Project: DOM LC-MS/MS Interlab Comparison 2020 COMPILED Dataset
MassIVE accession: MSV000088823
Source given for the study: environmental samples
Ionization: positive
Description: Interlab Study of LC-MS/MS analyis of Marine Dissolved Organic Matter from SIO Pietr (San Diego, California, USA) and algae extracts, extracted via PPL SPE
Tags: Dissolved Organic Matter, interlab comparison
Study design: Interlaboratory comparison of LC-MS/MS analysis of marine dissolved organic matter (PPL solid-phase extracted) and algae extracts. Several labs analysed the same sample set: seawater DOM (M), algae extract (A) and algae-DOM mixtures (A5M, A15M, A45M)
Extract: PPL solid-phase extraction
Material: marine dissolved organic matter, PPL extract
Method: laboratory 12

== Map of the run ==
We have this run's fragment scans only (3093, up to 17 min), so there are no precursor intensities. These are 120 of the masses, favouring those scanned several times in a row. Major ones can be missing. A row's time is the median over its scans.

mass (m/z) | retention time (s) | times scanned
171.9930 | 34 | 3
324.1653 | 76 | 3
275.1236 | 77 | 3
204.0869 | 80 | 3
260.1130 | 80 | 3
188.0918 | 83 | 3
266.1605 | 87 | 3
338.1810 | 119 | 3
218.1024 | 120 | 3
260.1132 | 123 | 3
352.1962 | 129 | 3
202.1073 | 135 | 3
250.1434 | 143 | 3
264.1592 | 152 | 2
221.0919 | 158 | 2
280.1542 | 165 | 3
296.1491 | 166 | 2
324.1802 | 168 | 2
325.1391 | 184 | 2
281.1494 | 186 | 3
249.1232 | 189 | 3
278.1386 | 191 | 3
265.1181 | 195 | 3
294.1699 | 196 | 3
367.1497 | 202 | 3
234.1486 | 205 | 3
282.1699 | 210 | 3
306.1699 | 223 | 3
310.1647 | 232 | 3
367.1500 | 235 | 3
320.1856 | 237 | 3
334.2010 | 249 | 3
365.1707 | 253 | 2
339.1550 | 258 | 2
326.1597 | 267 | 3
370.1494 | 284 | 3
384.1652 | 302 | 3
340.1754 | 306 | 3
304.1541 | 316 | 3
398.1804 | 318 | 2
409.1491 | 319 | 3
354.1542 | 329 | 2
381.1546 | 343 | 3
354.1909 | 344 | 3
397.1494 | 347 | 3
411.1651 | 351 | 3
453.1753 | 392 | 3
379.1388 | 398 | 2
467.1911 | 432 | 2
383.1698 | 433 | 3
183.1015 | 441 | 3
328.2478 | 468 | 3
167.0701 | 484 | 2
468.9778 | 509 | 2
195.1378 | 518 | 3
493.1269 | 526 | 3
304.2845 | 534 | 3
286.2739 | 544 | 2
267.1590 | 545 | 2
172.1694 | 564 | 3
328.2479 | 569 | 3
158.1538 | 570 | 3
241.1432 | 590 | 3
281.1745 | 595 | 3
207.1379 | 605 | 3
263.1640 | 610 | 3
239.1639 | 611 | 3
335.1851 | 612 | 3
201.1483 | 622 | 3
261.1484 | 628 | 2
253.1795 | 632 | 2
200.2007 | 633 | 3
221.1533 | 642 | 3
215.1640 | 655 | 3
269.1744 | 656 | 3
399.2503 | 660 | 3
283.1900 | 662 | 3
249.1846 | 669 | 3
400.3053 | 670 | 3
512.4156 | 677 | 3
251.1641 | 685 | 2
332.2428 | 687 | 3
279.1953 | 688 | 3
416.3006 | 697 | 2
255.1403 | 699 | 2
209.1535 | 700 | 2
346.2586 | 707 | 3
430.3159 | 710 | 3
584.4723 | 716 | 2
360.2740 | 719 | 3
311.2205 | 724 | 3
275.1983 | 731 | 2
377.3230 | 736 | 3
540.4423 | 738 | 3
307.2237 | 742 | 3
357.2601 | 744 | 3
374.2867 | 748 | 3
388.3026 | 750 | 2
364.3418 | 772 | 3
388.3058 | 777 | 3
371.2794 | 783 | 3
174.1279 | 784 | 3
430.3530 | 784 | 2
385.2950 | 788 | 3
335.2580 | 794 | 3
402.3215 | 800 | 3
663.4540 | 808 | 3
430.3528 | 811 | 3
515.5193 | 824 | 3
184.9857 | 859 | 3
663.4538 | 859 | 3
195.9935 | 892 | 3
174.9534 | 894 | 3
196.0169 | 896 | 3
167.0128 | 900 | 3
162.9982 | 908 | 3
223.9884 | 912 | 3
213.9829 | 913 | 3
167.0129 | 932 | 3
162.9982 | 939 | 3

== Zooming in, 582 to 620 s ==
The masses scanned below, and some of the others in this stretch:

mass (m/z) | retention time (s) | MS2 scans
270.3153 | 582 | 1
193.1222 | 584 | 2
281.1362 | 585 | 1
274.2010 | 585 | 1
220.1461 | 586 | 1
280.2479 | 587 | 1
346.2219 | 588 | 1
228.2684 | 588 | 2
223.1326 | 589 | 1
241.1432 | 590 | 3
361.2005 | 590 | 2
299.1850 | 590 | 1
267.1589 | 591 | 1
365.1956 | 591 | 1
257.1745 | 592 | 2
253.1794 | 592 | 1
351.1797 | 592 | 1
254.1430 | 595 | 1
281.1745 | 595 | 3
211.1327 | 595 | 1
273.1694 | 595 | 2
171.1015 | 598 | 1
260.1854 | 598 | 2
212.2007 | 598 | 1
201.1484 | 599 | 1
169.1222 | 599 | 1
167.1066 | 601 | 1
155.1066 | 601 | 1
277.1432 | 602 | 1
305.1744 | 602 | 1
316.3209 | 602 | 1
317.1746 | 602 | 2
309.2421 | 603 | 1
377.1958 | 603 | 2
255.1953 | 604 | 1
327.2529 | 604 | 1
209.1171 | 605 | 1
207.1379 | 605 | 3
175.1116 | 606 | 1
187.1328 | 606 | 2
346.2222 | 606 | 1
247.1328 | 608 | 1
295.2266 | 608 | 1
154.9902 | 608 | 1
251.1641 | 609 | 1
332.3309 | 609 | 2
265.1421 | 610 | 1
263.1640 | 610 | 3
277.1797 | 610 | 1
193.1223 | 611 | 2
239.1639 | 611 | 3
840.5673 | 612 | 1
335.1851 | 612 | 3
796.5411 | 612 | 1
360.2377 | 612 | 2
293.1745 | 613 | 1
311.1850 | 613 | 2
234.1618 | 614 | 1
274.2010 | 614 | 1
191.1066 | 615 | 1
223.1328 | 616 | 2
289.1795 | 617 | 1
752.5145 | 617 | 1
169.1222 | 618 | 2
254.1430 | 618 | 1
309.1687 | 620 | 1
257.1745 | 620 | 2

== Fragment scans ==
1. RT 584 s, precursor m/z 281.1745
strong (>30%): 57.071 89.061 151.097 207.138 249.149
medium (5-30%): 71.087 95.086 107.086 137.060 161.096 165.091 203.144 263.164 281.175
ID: Ion C16H25O4+, likely [M+H]+ of C16H24O4; structure open. (p = 0.95).
Fragment ions:
- 57.071 = C4H9+
- 71.087 = C5H11+
- 95.086 = C7H11+
- 107.086 = C8H11+
- 137.060 = C8H9O2+
- 151.097 = C6H15O4+
- 161.096 = C11H13O+
- 165.091 = C10H13O2+
- 203.144 = C14H19O+ (loss of C2H6O3)
- 207.138 = C13H19O2+ (loss of C3H6O2)
- 249.149 = C15H21O3+ (loss of CH4O)
- 281.175 = precursor

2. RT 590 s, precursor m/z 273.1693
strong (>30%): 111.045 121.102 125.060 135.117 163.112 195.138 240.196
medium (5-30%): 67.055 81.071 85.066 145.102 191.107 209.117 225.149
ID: Ion C14H25O5+, likely [M+H]+ of C14H24O5; structure open. (p = 0.93).
Fragment ions:
- 67.055 = C5H7+
- 81.071 = C6H9+
- 85.066 = C5H9O+
- 111.045 = C6H7O2+
- 125.060 = C7H9O2+
- 135.117 = C10H15+
- 163.112 = C11H15O+
- 191.107 = C12H15O2+
- 195.138 = C12H19O2+ (loss of C2H6O3)
- 209.117 = C12H17O3+
- 225.149 = C13H21O3+ (loss of CH4O2)

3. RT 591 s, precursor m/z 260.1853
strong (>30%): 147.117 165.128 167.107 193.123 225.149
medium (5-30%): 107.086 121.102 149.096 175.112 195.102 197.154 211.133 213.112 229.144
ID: Ion C13H26NO4+, likely [M+NH4]+ of C13H22O4; structure open. (p = 0.94).
Fragment ions:
- 107.086 = C8H11+
- 147.117 = C11H15+
- 149.096 = C10H13O+
- 165.128 = C11H17O+
- 167.107 = C10H15O2+
- 175.112 = C12H15O+
- 193.123 = C12H17O2+
- 197.154 = C12H21O2+ (loss of CH5NO2)
- 211.133 = C12H19O3+
- 225.149 = C13H21O3+ (loss of H2O + NH3)
- 229.144 = C12H21O4+ (loss of CH5N)

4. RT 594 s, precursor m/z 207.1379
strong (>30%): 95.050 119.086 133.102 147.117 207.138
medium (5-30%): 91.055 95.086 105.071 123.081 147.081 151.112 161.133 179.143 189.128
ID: Ion formula C13H19O2+; adduct and structure open. (p = 1.00).
Fragment ions:
- 91.055 = C7H7+
- 95.050 = C6H7O+
- 95.086 = C7H11+
- 105.071 = C8H9+
- 119.086 = C9H11+ (loss of C4H8O2)
- 147.081 = C10H11O+ (loss of C3H8O)
- 147.117 = C11H15+ (loss of C2H4O2)
- 151.112 = C10H15O+ (loss of C3H4O)
- 161.133 = C12H17+ (loss of CH2O2)
- 179.143 = C12H19O+ (loss of CO)
- 189.128 = C13H17O+ (loss of H2O)
- 207.138 = precursor

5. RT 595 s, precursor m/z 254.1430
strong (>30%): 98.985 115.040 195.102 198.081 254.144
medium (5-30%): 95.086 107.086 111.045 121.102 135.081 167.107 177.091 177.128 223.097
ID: Ion formula probably C11H20N5S+. This scan alone may not settle the call. Much of the strong signal is not assigned to this ion.

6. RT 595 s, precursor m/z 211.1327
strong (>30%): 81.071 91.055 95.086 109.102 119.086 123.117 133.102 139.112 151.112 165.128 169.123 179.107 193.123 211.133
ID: Ion formula C12H19O3+; adduct and structure open. (p = 1.00).
Fragment ions:
- 81.071 = C6H9+
- 91.055 = C7H7+
- 95.086 = C7H11+
- 109.102 = C8H13+
- 119.086 = C9H11+ (loss of C3H8O3)
- 123.117 = C9H15+ (loss of C3H4O3)
- 139.112 = C9H15O+ (loss of C3H4O2)
- 151.112 = C10H15O+ (loss of C2H4O2)
- 165.128 = C11H17O+ (loss of CH2O2)
- 169.123 = C10H17O2+ (loss of C2H2O)
- 179.107 = C11H15O2+ (loss of CH4O)
- 193.123 = C12H17O2+ (loss of H2O)
- 211.133 = precursor

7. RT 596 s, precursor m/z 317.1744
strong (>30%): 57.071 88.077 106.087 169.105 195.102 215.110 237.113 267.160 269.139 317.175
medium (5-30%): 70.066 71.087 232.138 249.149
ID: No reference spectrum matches. No formula scored well. Small ions: 106.087 C4H12NO2+, 88.077 C4H10NO+, 71.087 C5H11+.

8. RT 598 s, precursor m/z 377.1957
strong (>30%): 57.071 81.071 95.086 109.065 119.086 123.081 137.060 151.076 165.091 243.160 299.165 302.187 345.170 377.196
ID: Ion C21H29O6+, likely [M+H]+ of C21H28O6; structure open. (p = 0.86).
Fragment ions:
- 57.071 = C4H9+
- 81.071 = C6H9+
- 95.086 = C7H11+
- 109.065 = C7H9O+
- 119.086 = C9H11+
- 137.060 = C8H9O2+
- 151.076 = C9H11O2+
- 165.091 = C10H13O2+
- 243.160 = C13H23O4+
- 299.165 = C19H23O3+ (loss of C2H6O3)
- 345.170 = C20H25O5+ (loss of CH4O)
- 377.196 = precursor

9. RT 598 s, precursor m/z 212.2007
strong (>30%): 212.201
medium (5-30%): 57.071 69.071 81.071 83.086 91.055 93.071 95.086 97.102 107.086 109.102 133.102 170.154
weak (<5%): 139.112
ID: Ion C13H26NO+, likely [M+H]+ of C13H25NO; structure open. (p = 0.78).
Fragment ions:
- 57.071 = C4H9+
- 69.071 = C5H9+
- 81.071 = C6H9+
- 83.086 = C6H11+
- 91.055 = C7H7+
- 93.071 = C7H9+
- 95.086 = C7H11+
- 97.102 = C7H13+
- 107.086 = C8H11+
- 109.102 = C8H13+
- 139.112 = C9H15O+ (loss of C4H11N)
- 170.154 = C10H20NO+ (loss of C3H6)
- 212.201 = precursor

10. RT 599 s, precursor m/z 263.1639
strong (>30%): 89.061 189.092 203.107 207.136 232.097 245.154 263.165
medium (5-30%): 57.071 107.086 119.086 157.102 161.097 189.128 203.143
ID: Ion C16H23O3+, likely [M+H]+ of C16H22O3; structure open. (p = 0.84).
Fragment ions:
- 57.071 = C4H9+
- 107.086 = C8H11+
- 119.086 = C9H11+
- 157.102 = C12H13+
- 161.097 = C11H13O+
- 189.092 = C12H13O2+ (loss of C4H10O)
- 189.128 = C13H17O+ (loss of C3H6O2)
- 203.107 = C13H15O2+ (loss of C3H8O)
- 203.143 = C14H19O+ (loss of C2H4O2)
- 245.154 = C16H21O2+ (loss of H2O)
- 263.165 = precursor

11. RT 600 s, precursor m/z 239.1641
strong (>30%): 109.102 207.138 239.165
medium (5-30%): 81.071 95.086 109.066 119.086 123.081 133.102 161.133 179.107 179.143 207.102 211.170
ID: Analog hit: Walleminone | C=C1CC(O)C(O)C(C)C(=O)CC2C1CC2(C)C | [M+H]+ | delta -14.0157 | -CH2. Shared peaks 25, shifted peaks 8. Likely C14H22O3, observed as [M+H]+. The scaffold is a hypothesis.
Fragment ions:
- 81.071 = C6H9+
- 95.086 = C7H11+
- 109.066 = C7H9O+
- 109.102 = C8H13+
- 119.086 = C9H11+
- 161.133 = C12H17+ (loss of C2H6O3)
- 179.107 = C11H15O2+ (loss of C3H8O)
- 179.143 = C12H19O+ (loss of C2H4O2)
- 239.165 = precursor

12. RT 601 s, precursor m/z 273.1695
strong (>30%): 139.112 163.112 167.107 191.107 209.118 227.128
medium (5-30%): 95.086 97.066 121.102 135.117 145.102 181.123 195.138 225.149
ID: Ion C14H25O5+, likely [M+H]+ of C14H24O5; structure open. (p = 0.99).
Fragment ions:
- 95.086 = C7H11+
- 97.066 = C6H9O+
- 135.117 = C10H15+
- 139.112 = C9H15O+
- 163.112 = C11H15O+
- 167.107 = C10H15O2+
- 181.123 = C11H17O2+ (loss of C3H8O3)
- 191.107 = C12H15O2+
- 195.138 = C12H19O2+ (loss of C2H6O3)
- 209.118 = C12H17O3+
- 225.149 = C13H21O3+ (loss of CH4O2)
- 227.128 = C12H19O4+ (loss of C2H6O)

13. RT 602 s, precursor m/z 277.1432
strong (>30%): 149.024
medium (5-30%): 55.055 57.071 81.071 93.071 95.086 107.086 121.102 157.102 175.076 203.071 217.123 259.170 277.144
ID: Ion formula C16H21O4+; adduct and structure open. (p = 1.00). Class: Benzene and substituted derivatives.
Fragment ions:
- 55.055 = C4H7+
- 57.071 = C4H9+
- 81.071 = C6H9+
- 93.071 = C7H9+
- 95.086 = C7H11+
- 107.086 = C8H11+
- 149.024 = C8H5O3+
- 157.102 = C12H13+
- 175.076 = C11H11O2+
- 203.071 = C12H11O3+ (loss of C4H10O)
- 217.123 = C14H17O2+ (loss of C2H4O2)
- 277.144 = precursor

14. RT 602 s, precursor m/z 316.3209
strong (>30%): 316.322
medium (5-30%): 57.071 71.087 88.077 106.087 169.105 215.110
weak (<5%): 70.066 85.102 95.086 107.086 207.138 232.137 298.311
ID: Ion formula C19H42NO2+; adduct and structure open. (p = 1.00).
Fragment ions:
- 57.071 = C4H9+
- 71.087 = C5H11+
- 85.102 = C6H13+
- 95.086 = C7H11+
- 107.086 = C8H11+
- 298.311 = C19H40NO+ (loss of H2O)
- 316.322 = precursor

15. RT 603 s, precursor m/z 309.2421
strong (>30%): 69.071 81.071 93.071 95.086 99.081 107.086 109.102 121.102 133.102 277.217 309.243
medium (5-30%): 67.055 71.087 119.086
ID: Level 3: related to FA 18:3;O, with +CH2 (+14.0157 Da). (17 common, 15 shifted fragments) That gives C19H32O3 ([M+H]+). The formula is firmer than the structure.
Fragment ions:
- 67.055 = C5H7+
- 69.071 = C5H9+
- 71.087 = C5H11+
- 81.071 = C6H9+
- 93.071 = C7H9+
- 95.086 = C7H11+
- 99.081 = C6H11O+
- 107.086 = C8H11+
- 109.102 = C8H13+
- 119.086 = C9H11+
- 277.217 = C18H29O2+ (loss of CH4O)
- 309.243 = precursor

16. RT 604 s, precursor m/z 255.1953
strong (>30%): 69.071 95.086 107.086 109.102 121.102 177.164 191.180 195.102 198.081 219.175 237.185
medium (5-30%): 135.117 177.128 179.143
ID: Ion C15H27O3+, likely [M+H]+ of C15H26O3; structure open. (p = 0.96).
Fragment ions:
- 69.071 = C5H9+
- 95.086 = C7H11+
- 107.086 = C8H11+
- 109.102 = C8H13+
- 135.117 = C10H15+
- 177.128 = C12H17O+
- 177.164 = C13H21+ (loss of C2H6O3)
- 179.143 = C12H19O+ (loss of C3H8O2)
- 191.180 = C14H23+ (loss of CH2O2 + H2O)
- 219.175 = C15H23O+ (loss of 2 H2O)
- 237.185 = C15H25O2+ (loss of H2O)

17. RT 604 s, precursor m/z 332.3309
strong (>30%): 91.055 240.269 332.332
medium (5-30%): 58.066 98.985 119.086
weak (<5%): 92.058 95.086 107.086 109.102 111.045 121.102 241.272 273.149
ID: Likely Benzyl-dimethyl-tetradecylammonium, CCCCCCCCCCCCCC[N+](C)(C)Cc1ccccc1 or a close isomer (C23H42N, [M]+). (p = 0.89).
Fragment ions:
- 58.066 = C3H8N+
- 91.055 = C7H7+
- 95.086 = C7H11+
- 107.086 = C8H11+
- 109.102 = C8H13+
- 119.086 = C9H11+
- 240.269 = C16H34N+ (loss of C7H8)
- 332.332 = precursor

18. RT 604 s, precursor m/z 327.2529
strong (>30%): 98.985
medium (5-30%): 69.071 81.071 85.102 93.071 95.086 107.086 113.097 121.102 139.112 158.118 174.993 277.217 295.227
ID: Ion C19H35O4+, likely [M+H]+ of C19H34O4; structure open. Much of the strong signal is not assigned to this ion.

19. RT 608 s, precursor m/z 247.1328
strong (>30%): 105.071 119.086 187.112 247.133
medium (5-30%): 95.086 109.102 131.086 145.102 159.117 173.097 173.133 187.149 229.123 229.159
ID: Ion formula C15H19O3+; adduct and structure open. (p = 1.00).
Fragment ions:
- 95.086 = C7H11+
- 105.071 = C8H9+
- 109.102 = C8H13+
- 119.086 = C9H11+
- 131.086 = C10H11+
- 159.117 = C12H15+ (loss of C3H4O3)
- 173.097 = C12H13O+ (loss of C3H6O2)
- 173.133 = C13H17+ (loss of C2H2O3)
- 187.112 = C13H15O+ (loss of C2H4O2)
- 229.123 = C15H17O2+ (loss of H2O)
- 247.133 = precursor

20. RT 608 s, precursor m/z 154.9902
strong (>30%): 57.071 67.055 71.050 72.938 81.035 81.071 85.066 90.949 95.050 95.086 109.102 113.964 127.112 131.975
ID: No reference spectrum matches. No formula scored well.

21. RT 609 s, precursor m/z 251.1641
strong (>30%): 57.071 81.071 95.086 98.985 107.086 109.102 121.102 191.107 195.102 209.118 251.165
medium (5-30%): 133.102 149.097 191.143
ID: Ion C15H23O3+, likely [M+H]+ of C15H22O3; structure open. (p = 0.73).
Fragment ions:
- 57.071 = C4H9+
- 81.071 = C6H9+
- 95.086 = C7H11+
- 107.086 = C8H11+
- 109.102 = C8H13+
- 149.097 = C10H13O+
- 191.107 = C12H15O2+ (loss of C3H8O)
- 191.143 = C13H19O+ (loss of C2H4O2)
- 195.102 = C11H15O3+ (loss of C4H8)
- 209.118 = C12H17O3+ (loss of C3H6)
- 251.165 = precursor

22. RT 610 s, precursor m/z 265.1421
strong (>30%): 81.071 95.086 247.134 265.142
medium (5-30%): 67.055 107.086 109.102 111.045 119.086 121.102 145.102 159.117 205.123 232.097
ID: Ion formula probably C13H22NaO4+. This ion alone may not settle the call. (p = 0.71).
Fragment ions:
- 67.055 = C5H7+
- 81.071 = C6H9+
- 95.086 = C7H11+
- 107.086 = C8H11+
- 109.102 = C8H13+
- 111.045 = C6H7O2+
- 119.086 = C9H11+
- 159.117 = C12H15+
- 205.123 = C13H17O2+
- 265.142 = precursor

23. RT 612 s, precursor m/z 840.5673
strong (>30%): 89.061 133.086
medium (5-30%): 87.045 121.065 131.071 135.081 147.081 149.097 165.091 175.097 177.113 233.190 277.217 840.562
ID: Ion C42H82NO15+, likely [M+NH4]+ of C42H78O15; structure open. (p = 0.73).
Fragment ions:
- 87.045 = C4H7O2+
- 89.061 = C4H9O2+
- 121.065 = C8H9O+
- 131.071 = C6H11O3+
- 147.081 = C10H11O+
- 149.097 = C10H13O+
- 165.091 = C10H13O2+
- 175.097 = C8H15O4+
- 177.113 = C8H17O4+
- 233.190 = C16H25O+
- 277.217 = C18H29O2+
- 840.562 = precursor

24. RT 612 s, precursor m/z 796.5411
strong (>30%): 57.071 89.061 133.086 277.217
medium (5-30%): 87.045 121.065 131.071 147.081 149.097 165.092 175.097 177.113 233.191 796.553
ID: Ion C40H78NO14+, likely [M+NH4]+ of C40H74O14; structure open. (p = 0.97).
Ranked candidates for C40H74O14 [M+NH4]+:
- Triton X-100.13, CC(C)(C)CC(C)(C)c1ccc(OCCOCCOCCOCCOCCOCCOCCOCCOCCOCCOCCOCCOCCO)cc1, p=0.48
- CCCCCCCCc1ccc(OCCOCCOCCOCCOCCOCCOCCOCCOCCOCCOCCOCCOCCO)cc1, p=0.15
- other, p=0.37
Fragment ions:
- 57.071 = C4H9+
- 87.045 = C4H7O2+
- 89.061 = C4H9O2+
- 121.065 = C8H9O+
- 131.071 = C6H11O3+
- 147.081 = C10H11O+
- 149.097 = C10H13O+
- 165.092 = C10H13O2+
- 175.097 = C8H15O4+
- 177.113 = C8H17O4+
- 233.191 = C16H25O+
- 277.217 = C18H29O2+
- 796.553 = precursor

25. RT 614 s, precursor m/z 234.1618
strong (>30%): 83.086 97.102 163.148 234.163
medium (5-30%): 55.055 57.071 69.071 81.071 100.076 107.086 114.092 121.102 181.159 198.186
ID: Ion formula probably C12H25ClNO+. (p = 0.54).
Ranked candidates for C12H24ClNO [M+H]+:
- 12-chlorododecanamide, NC(=O)CCCCCCCCCCCCl, p=0.37
- other, p=0.63
Fragment ions:
- 55.055 = C4H7+
- 57.071 = C4H9+
- 69.071 = C5H9+
- 81.071 = C6H9+
- 83.086 = C6H11+
- 97.102 = C7H13+
- 100.076 = C5H10NO+
- 107.086 = C8H11+
- 114.092 = C6H12NO+
- 198.186 = C12H24NO+ (loss of HCl)
- 234.163 = precursor

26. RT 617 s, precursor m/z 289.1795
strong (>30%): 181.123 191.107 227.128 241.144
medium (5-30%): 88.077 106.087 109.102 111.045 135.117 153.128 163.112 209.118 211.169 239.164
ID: Ion formula C18H25O3+; adduct and structure open. (p = 0.97).
Fragment ions:
- 109.102 = C8H13+
- 111.045 = C6H7O2+
- 135.117 = C10H15+
- 153.128 = C10H17O+
- 163.112 = C11H15O+
- 181.123 = C11H17O2+
- 191.107 = C12H15O2+ (loss of C6H10O)
- 209.118 = C12H17O3+ (loss of C6H8)
- 239.164 = C14H23O3+ (loss of C4H2)

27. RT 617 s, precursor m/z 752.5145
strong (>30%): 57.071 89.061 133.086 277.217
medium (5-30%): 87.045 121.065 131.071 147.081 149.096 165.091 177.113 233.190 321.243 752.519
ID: Likely CC(C)(C)CC(C)(C)c1ccc(OCCOCCOCCOCCOCCOCCOCCOCCOCCOCCOCCOCCO)cc1 (C38H70O13, [M+NH4]+). (p = 0.74).
Ranked candidates for C38H70O13 [M+NH4]+:
- CC(C)(C)CC(C)(C)c1ccc(OCCOCCOCCOCCOCCOCCOCCOCCOCCOCCOCCOCCO)cc1, p=0.74
- CCCCCCCCc1ccc(OCCOCCOCCOCCOCCOCCOCCOCCOCCOCCOCCOCCO)cc1, p=0.04
- other, p=0.22
Fragment ions:
- 57.071 = C4H9+
- 87.045 = C4H7O2+
- 89.061 = C4H9O2+
- 121.065 = C8H9O+
- 131.071 = C6H11O3+
- 147.081 = C10H11O+
- 149.096 = C10H13O+
- 165.091 = C10H13O2+
- 177.113 = C8H17O4+
- 233.190 = C16H25O+
- 277.217 = C18H29O2+
- 321.243 = C20H33O3+
- 752.519 = precursor

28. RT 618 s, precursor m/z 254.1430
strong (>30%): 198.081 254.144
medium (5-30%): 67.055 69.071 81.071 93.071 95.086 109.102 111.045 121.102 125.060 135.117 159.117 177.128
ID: [M+H]+ of C11H19N5S: Irgarol, CSc1nc(NC2CC2)nc(NC(C)(C)C)n1. This scan alone may not settle the call. (p = 0.93).
Ranked candidates for C11H19N5S [M+H]+:
- Irgarol, CSc1nc(NC2CC2)nc(NC(C)(C)C)n1, p=0.93
- other, p=0.07
Fragment ions:
- 67.055 = C5H7+
- 69.071 = C5H9+
- 81.071 = C6H9+
- 93.071 = C7H9+
- 95.086 = C7H11+
- 109.102 = C8H13+
- 177.128 = C10H15N3+•
- 198.081 = C7H12N5S+ (loss of C4H8)
- 254.144 = precursor

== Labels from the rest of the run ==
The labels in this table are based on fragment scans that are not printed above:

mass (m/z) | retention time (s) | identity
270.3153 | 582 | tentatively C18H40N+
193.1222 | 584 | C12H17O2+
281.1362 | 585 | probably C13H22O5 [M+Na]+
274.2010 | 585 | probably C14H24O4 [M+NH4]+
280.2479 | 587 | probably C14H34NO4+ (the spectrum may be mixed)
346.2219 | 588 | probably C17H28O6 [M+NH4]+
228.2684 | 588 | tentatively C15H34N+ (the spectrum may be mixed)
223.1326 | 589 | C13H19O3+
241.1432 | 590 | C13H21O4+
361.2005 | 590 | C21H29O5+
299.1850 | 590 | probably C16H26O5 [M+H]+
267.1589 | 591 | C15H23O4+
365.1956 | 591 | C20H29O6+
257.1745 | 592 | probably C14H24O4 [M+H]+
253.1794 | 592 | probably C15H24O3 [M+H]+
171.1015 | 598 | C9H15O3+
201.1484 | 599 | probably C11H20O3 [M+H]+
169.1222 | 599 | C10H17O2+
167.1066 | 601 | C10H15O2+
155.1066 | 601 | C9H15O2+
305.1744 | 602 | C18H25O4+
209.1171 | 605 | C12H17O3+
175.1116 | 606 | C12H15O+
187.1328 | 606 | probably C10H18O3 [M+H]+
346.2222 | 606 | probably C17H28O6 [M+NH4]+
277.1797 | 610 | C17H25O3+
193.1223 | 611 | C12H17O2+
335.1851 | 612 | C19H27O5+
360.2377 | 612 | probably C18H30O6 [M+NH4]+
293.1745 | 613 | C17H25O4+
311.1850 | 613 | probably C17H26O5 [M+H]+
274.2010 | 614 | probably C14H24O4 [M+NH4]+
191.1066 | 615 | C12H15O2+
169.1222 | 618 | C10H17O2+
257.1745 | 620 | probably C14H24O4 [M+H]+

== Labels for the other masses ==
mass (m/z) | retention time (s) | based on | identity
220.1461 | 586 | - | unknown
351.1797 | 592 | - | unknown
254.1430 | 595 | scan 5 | tentatively C11H20N5S+ (the spectrum may be mixed)
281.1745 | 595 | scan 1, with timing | probably [M+H-H2O]+ of the molecule that gives 299.1850 (C16H26O5)
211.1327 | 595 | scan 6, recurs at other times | C12H19O3+ (perhaps background, or a peak's tail)
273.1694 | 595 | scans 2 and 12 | probably C14H24O5 [M+H]+
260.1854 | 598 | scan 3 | probably C13H22O4 [M+NH4]+
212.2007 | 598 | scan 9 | probably C13H25NO [M+H]+
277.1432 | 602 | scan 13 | C16H21O4+
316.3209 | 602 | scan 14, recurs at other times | C19H42NO2+ (perhaps background, or a peak's tail)
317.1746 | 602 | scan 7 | unknown
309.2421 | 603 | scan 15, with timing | probably [M+H-H2O]+ of the molecule that gives 327.2529 (C19H34O4)
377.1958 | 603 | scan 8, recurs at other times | probably C21H28O6 [M+H]+ (perhaps background, or a peak's tail)
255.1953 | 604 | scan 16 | probably C15H26O3 [M+H]+
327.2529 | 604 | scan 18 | probably C19H34O4 [M+H]+ (the spectrum may be mixed)
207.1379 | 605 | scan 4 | C13H19O2+
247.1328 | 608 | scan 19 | C15H19O3+
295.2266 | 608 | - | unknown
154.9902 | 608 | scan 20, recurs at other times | unknown (perhaps background, or a peak's tail)
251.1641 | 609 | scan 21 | probably C15H22O3 [M+H]+
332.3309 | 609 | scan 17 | likely Benzyl-dimethyl-tetradecylammonium or an isomer, C23H42N [M]+, usually a lab contaminant
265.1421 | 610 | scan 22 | tentatively C13H22NaO4+
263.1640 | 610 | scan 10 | probably C16H22O3 [M+H]+
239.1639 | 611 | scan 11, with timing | probably [M+H-H2O]+ of the molecule that gives 274.2010 (C14H24O4)
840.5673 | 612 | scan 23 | probably C42H78O15 [M+NH4]+
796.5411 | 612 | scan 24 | probably C40H74O14 [M+NH4]+
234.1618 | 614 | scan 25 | tentatively C12H25ClNO+
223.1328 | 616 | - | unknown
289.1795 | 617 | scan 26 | C18H25O3+
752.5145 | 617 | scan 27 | likely CC(C)(C)CC(C)(C)c1ccc(OCCOCCOCCOCCOCCOCCOCCOCCOCCOCCOCCOCCO)cc1, C38H70O13 [M+NH4]+, usually a lab contaminant
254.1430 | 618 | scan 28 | likely Irgarol, C11H19N5S [M+H]+
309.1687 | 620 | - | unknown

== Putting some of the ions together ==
- At 590 s, 2 masses probably come from one molecule, C16H26O5: 299.1850 [M+H]+ and 281.1745 [M+H-H2O]+.
- At 604 s, 2 masses probably come from one molecule, C19H34O4: 327.2529 [M+H]+ and 309.2421 [M+H-H2O]+.
- At 614 s, 2 masses probably come from one molecule, C14H24O4: 274.2010 [M+NH4]+ and 239.1639 [M+H-H2O]+.